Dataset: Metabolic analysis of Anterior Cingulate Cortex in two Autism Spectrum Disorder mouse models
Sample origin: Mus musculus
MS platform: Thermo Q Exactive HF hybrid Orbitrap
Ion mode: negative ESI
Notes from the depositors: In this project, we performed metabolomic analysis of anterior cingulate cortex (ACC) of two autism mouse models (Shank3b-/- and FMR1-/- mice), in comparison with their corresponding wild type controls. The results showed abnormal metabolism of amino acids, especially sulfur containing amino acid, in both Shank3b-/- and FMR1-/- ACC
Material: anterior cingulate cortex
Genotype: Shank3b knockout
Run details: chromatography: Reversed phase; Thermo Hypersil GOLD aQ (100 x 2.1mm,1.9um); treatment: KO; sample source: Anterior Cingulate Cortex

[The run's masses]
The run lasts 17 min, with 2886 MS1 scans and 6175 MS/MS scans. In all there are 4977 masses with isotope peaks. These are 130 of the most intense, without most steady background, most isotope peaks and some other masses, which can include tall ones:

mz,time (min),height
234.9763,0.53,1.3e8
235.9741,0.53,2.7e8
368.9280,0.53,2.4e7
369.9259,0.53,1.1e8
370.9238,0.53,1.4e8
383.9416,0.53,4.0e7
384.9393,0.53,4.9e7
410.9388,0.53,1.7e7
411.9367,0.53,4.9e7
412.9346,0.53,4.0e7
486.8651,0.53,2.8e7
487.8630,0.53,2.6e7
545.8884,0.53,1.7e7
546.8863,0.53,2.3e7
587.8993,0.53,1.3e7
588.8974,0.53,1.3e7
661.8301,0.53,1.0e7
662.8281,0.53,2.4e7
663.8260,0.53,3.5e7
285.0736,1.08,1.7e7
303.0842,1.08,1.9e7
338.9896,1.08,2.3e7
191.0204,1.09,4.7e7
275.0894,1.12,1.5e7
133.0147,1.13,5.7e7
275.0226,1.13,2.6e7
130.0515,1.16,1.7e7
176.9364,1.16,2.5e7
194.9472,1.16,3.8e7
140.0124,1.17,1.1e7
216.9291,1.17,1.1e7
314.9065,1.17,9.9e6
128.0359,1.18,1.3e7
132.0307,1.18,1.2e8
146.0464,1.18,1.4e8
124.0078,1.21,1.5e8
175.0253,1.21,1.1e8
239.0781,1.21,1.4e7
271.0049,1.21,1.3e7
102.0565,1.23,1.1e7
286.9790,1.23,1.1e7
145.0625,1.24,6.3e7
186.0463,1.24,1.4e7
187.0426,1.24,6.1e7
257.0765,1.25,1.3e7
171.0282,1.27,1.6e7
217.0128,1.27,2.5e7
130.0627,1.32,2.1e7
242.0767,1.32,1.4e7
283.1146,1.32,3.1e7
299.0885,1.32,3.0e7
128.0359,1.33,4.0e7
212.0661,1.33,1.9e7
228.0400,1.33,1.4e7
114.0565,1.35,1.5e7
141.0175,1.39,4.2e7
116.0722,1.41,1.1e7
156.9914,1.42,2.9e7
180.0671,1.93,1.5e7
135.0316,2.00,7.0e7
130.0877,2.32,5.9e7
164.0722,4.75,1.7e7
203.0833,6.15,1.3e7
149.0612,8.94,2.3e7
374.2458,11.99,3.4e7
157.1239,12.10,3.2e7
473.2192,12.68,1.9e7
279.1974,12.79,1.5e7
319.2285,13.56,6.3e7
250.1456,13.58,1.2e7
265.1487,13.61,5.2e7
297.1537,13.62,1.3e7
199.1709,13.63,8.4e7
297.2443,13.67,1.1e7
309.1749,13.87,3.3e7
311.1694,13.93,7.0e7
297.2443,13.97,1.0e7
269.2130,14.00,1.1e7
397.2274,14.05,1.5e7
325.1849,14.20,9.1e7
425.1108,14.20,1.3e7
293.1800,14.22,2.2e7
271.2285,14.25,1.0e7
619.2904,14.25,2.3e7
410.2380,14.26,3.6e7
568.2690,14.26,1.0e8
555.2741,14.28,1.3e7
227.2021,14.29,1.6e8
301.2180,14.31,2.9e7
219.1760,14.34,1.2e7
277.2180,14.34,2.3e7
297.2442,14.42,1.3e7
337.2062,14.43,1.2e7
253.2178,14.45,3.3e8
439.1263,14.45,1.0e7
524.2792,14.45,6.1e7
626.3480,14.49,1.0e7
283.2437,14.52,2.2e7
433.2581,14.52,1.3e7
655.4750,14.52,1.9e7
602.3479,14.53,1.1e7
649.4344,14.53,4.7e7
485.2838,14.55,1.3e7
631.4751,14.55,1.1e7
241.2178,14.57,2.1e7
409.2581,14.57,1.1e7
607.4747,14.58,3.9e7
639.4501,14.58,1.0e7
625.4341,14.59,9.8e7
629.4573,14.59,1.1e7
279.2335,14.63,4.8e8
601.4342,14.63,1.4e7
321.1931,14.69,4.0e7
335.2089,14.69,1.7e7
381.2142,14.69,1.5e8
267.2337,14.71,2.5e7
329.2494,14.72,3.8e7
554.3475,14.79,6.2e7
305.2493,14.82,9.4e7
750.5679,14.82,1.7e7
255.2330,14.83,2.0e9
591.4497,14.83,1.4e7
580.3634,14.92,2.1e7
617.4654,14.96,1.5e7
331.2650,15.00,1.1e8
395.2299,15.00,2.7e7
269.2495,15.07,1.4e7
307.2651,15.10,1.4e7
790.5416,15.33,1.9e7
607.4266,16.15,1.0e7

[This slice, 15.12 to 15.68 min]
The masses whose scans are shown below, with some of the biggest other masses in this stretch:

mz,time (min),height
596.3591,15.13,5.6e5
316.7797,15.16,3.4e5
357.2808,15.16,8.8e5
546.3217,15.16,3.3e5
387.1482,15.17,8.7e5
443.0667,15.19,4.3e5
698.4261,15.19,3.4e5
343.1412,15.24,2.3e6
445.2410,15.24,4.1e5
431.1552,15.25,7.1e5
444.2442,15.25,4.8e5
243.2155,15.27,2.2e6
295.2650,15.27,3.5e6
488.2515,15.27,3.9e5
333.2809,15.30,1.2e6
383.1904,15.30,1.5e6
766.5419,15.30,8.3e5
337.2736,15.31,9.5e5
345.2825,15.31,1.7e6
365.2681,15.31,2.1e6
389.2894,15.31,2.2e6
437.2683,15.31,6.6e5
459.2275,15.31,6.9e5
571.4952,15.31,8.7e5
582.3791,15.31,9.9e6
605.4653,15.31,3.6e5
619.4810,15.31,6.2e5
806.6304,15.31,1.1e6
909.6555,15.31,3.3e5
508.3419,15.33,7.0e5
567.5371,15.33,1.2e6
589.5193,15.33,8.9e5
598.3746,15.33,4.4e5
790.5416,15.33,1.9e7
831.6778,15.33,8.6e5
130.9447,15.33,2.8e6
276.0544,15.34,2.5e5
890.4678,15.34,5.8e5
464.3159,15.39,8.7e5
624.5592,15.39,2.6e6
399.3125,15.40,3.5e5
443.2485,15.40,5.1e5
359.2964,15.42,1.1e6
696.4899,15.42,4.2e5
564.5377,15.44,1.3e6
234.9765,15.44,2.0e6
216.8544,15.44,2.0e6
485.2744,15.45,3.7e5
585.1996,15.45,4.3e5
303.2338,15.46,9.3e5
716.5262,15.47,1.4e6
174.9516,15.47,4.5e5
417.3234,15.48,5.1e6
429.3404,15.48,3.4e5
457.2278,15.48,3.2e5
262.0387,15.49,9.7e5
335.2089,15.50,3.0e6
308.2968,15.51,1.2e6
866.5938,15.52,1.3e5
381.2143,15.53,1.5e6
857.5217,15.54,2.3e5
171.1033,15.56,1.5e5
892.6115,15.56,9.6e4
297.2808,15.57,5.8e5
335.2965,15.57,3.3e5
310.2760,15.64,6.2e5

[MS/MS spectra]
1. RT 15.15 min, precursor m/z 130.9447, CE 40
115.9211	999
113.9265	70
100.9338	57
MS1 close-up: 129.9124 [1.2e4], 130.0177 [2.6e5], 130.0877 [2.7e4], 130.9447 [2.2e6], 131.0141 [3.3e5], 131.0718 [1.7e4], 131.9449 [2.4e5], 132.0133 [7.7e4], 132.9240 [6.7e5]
Likely inorganic or metal-containing ion.

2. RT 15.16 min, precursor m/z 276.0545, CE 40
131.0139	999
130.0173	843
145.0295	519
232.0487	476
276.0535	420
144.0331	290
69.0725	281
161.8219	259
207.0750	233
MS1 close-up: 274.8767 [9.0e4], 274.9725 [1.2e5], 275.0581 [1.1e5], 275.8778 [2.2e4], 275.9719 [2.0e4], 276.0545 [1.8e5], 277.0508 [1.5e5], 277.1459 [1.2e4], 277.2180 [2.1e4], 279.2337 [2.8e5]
Formula candidates: C13H11ClN3O2- 0.12.

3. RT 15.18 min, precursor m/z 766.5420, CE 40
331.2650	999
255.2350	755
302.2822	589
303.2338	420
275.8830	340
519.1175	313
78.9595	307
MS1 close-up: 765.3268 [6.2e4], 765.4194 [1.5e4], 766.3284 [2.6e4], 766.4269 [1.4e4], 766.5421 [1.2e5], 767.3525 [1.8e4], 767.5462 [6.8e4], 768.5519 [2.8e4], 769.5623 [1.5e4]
Peaks explained: 331.2650 C22H35O2-, 303.2338 C20H31O2-, 78.9595 O3P-. C43H77NO8P-; most likely C43H78NO8P as [M-H]-. No structure assigned.

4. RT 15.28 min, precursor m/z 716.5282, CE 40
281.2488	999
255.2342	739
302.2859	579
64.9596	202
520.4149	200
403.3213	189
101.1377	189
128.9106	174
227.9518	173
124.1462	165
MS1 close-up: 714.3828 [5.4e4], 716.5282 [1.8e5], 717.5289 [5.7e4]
Probably PE 34:1, C39H76NO8P, as [M-H]-. A better scan would help confirm this.

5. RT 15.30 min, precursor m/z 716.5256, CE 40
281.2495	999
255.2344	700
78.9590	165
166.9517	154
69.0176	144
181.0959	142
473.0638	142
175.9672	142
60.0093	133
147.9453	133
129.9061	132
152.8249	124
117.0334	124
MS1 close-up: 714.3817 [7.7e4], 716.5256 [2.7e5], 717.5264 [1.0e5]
Assigned product ions: 281.2495 C18H33O2-, 255.2344 C16H31O2-, 78.9590 O3P-, 60.0093 CH2NO2-. Probably PE 34:1, C39H76NO8P, as [M-H]-.

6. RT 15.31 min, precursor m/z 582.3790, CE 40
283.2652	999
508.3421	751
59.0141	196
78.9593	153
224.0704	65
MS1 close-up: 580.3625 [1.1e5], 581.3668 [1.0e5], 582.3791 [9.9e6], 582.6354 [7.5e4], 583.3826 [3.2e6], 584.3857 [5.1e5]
Neutral losses: C3H6O2 (methyl acetate or propionic acid) to 508.3421. Characteristic ions: 283.2652 fatty acyl carboxylate 18:0, 78.9593 metaphosphate. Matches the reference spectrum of LPC 18:0: C26H54NO7P, ion [M+CH3COO]-.

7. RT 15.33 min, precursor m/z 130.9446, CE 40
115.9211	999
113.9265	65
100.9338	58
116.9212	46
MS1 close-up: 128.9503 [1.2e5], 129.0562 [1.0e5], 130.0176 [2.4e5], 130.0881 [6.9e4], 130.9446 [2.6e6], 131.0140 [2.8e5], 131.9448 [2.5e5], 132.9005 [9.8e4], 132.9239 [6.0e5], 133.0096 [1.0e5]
Likely inorganic or metal-containing ion.

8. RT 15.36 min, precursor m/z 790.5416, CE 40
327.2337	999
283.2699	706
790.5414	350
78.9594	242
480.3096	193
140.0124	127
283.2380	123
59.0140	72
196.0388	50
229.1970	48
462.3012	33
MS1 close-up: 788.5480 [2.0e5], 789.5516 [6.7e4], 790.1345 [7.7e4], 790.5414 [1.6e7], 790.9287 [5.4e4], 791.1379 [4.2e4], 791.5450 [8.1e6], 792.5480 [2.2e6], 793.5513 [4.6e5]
Peaks explained: 480.3096 C23H47NO7P-, 327.2337 C22H31O2-, 140.0124 C2H7NO4P-, 78.9594 O3P-. C45H77NO8P-; most likely C45H78NO8P as [M-H]-. No structure assigned.

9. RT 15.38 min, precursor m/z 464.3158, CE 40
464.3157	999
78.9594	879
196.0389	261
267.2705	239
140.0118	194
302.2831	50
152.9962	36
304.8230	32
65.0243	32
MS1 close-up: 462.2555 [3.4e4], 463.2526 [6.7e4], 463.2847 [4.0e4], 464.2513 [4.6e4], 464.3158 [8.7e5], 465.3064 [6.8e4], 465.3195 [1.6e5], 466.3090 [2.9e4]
Fragment formulas: 196.0389 C5H11NO5P-, 78.9594 O3P-. Ion formula C23H47NO6P-; adduct and structure open.

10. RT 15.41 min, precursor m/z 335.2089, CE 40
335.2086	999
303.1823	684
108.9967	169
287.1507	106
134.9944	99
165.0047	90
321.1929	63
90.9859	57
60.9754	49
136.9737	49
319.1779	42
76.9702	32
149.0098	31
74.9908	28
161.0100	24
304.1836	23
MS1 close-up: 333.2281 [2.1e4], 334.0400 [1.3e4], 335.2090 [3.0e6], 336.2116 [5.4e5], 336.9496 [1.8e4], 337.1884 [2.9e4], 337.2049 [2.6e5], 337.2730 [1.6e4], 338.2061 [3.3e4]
Formula candidates: C16H31O7- 0.86. If right, neutral C16H32O7, [M-H]-. If C16H31O7-: fragments: 303.1823 C15H27O6-, 287.1507 C14H23O6-, 134.9944 C3H3O6-. Precursor loses CH4O to 303.1823.

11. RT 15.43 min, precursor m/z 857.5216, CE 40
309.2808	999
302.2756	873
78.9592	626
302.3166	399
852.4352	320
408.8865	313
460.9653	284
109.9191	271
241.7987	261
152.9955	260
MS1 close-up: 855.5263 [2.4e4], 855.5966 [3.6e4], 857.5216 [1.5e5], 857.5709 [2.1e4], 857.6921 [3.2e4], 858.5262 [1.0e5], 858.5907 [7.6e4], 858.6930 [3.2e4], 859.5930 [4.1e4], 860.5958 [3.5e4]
Fragment formulas: 309.2808 C20H37O2-, 78.9592 O3P-. Ion formula probably C45H78O13P-.

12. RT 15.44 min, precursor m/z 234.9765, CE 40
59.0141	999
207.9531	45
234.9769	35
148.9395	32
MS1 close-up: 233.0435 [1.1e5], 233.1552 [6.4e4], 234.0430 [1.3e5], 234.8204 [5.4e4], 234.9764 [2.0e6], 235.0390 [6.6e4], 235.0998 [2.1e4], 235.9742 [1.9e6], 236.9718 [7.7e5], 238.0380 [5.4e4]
Formula candidates: C6H4ClN2O6- 0.11.

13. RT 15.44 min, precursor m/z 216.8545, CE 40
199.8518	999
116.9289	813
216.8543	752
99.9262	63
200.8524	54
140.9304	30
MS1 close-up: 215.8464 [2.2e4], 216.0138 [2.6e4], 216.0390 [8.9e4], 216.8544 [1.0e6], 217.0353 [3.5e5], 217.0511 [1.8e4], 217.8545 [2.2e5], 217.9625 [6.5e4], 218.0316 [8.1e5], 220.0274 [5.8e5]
Likely inorganic or metal-containing ion.

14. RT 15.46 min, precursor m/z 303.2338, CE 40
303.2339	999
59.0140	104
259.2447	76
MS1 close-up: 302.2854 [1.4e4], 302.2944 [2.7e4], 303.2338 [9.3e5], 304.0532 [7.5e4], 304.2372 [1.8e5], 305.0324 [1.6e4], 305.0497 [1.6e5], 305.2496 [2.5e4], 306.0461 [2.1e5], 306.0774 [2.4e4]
Probably FA 20:4, C20H32O2, as [M-H]-.

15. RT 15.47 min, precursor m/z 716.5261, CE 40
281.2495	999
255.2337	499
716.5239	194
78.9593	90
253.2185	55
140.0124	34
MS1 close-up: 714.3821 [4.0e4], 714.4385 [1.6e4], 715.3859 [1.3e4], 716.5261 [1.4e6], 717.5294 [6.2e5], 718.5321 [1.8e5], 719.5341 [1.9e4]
Fragments: 281.2495 C18H33O2-, 255.2337 C16H31O2-, 253.2185 C16H29O2-, 78.9593 O3P-. Fragments are those of a phosphatidylethanolamine. Mass fits PE 16:0_18:1, C39H76NO8P, as [M-H]-.

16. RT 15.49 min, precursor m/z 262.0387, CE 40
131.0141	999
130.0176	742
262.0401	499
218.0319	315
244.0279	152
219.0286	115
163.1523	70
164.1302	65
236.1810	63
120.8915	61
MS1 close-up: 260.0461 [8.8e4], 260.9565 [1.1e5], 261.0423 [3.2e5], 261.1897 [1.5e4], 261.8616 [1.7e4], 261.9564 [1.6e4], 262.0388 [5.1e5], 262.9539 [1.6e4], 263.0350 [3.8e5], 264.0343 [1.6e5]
Likely metal adduct ion.

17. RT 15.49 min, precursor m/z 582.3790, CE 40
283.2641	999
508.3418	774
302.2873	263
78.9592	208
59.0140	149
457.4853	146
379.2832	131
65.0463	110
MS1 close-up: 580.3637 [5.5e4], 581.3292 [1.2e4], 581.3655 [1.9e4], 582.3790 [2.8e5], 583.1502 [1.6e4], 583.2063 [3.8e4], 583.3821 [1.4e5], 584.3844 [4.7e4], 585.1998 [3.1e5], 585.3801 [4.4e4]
Fragment formulas: 508.3418 C25H51NO7P-, 302.2873 C21H36N-. Tentatively the lipid LPC 18:0 (C26H54NO7P, [M+CH3COO]-).

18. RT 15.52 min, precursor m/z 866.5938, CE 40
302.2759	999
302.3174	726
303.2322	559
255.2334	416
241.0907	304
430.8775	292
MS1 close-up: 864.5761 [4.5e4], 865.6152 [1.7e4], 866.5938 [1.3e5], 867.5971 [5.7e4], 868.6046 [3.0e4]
Tentatively the lipid PE 42:5 (C47H84NO8P, [M+HCOO]-).

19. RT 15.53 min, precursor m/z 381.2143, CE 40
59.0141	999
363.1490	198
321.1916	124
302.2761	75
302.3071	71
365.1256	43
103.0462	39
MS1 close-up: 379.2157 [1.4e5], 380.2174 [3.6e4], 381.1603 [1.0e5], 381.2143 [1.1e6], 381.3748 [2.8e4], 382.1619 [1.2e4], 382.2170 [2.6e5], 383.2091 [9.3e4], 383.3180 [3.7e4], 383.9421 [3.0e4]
Formula candidates: C17H33O9- 0.22.

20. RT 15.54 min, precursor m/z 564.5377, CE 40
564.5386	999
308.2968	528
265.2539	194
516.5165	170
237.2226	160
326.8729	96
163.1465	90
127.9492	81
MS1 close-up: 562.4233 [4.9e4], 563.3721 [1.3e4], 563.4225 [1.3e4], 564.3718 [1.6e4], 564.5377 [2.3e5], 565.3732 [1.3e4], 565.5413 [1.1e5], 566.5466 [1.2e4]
Peaks explained: 516.5165 C35H66NO-, 308.2968 C20H38NO-, 265.2539 C18H33O-. Probably Cer 36:1;O2, C36H71NO3, as [M-H]-.

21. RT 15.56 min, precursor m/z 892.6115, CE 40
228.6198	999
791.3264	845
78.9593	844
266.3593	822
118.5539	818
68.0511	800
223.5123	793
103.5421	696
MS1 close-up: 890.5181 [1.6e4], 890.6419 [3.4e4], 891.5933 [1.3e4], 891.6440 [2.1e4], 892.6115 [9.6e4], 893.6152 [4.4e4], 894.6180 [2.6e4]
Ion formula probably C50H87NO10P-. A better scan would help confirm this. Some main peaks are unassigned, so the spectrum may be mixed.

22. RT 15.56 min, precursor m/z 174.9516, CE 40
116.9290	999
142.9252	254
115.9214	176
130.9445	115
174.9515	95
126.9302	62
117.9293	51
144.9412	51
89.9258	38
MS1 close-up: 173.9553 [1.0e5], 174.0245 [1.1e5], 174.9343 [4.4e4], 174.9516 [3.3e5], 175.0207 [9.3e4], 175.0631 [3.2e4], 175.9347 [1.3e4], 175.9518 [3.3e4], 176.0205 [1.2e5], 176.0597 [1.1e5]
Likely inorganic or metal-containing ion.

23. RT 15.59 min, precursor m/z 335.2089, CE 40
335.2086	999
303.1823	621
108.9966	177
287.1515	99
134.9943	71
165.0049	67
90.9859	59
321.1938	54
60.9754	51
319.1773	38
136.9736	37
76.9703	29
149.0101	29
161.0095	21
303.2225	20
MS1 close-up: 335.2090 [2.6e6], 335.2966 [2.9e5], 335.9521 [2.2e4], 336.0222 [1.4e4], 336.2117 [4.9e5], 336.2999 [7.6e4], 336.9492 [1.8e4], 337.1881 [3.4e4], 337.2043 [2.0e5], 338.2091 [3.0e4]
Formula candidates: C16H31O7- 0.84. If right, neutral C16H32O7, [M-H]-. Precursor loses CH4O to 303.1823.

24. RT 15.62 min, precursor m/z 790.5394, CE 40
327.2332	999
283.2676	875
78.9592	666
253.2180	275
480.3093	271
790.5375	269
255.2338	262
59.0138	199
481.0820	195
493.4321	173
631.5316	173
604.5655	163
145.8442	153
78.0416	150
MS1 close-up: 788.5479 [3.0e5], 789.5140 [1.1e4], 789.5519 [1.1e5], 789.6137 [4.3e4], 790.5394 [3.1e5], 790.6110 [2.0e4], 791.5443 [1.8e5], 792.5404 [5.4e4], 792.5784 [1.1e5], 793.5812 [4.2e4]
Fragment formulas: 327.2332 C22H31O2-, 253.2180 C16H29O2-, 78.9592 O3P-. Probably PE 40:6, C45H78NO8P, as [M-H]-.

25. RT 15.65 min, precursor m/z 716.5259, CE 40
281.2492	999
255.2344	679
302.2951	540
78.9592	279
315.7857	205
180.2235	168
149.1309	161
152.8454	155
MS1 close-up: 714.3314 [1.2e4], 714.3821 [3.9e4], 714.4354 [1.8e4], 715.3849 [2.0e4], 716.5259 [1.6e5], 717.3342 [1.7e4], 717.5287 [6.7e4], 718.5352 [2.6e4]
Probably PE 34:1, C39H76NO8P, as [M-H]-. A better scan would help confirm this.

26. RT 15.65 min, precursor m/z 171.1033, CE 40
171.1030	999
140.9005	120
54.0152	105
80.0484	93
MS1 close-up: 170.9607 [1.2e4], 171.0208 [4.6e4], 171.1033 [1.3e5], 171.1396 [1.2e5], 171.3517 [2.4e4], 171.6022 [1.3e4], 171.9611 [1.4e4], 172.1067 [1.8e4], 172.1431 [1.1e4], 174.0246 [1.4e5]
Ion formula probably C9H15O3-. The spectrum may be mixed.

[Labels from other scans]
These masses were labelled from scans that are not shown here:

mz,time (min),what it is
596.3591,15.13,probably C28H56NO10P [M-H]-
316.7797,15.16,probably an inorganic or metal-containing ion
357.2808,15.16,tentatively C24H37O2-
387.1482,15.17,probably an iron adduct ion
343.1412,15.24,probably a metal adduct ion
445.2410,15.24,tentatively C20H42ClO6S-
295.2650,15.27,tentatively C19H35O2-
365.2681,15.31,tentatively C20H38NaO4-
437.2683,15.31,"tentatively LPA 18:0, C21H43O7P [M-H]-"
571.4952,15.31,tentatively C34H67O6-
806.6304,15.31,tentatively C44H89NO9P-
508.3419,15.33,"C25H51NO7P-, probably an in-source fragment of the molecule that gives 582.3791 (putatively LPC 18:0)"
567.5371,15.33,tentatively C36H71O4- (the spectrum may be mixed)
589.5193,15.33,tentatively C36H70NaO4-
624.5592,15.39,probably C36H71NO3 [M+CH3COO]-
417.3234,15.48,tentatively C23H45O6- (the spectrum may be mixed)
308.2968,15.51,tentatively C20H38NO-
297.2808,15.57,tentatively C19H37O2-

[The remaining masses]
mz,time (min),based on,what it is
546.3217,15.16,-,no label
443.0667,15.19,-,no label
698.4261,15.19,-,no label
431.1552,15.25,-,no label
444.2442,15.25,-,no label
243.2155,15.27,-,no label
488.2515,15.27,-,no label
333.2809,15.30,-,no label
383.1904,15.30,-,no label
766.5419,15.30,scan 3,probably C43H78NO8P [M-H]-
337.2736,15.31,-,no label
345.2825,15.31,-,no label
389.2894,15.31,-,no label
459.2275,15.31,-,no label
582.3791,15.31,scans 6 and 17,"putatively LPC 18:0, C26H54NO7P [M+CH3COO]-"
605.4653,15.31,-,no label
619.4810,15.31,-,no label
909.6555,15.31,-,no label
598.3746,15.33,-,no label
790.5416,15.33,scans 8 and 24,"likely PE 40:6, C45H78NO8P [M-H]-"
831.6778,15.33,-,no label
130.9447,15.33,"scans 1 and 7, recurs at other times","probably an inorganic or metal-containing ion (perhaps background, or a peak's tail)"
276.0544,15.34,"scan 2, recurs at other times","no label (perhaps background, or a peak's tail)"
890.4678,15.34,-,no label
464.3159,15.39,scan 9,C23H47NO6P-
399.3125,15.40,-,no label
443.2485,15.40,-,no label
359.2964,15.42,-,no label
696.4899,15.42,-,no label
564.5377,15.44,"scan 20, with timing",probably [M-H]- of the molecule that gives 624.5592 (C36H71NO3)
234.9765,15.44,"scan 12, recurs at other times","no label (perhaps background, or a peak's tail)"
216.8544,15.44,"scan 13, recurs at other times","probably an inorganic or metal-containing ion (perhaps background, or a peak's tail)"
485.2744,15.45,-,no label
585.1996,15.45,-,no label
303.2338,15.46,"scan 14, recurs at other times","likely FA 20:4, C20H32O2 [M-H]- (perhaps background, or a peak's tail)"
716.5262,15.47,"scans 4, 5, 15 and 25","likely PE 34:1, C39H76NO8P [M-H]-"
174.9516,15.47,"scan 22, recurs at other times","probably an inorganic or metal-containing ion (perhaps background, or a peak's tail)"
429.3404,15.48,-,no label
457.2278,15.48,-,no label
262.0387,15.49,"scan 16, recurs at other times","probably a metal adduct ion (perhaps background, or a peak's tail)"
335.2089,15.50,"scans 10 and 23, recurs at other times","no label (perhaps background, or a peak's tail)"
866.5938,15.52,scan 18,"tentatively PE 42:5, C47H84NO8P [M+HCOO]-"
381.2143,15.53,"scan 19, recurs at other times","no label (perhaps background, or a peak's tail)"
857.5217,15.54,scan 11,tentatively C45H78O13P-
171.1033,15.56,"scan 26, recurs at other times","tentatively C9H15O3- (the spectrum may be mixed) (perhaps background, or a peak's tail)"
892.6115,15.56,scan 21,tentatively C50H87NO10P- (the spectrum may be mixed)
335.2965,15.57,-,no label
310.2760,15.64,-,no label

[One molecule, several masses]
- At 15.31 min, 2 masses probably come from one molecule, putatively LPC 18:0 (C26H54NO7P): 582.3791 [M+CH3COO]- and 508.3419 fragment.
- At 15.39 min, 2 masses probably come from one molecule, C36H71NO3: 624.5592 [M+CH3COO]- and 564.5377 [M-H]-.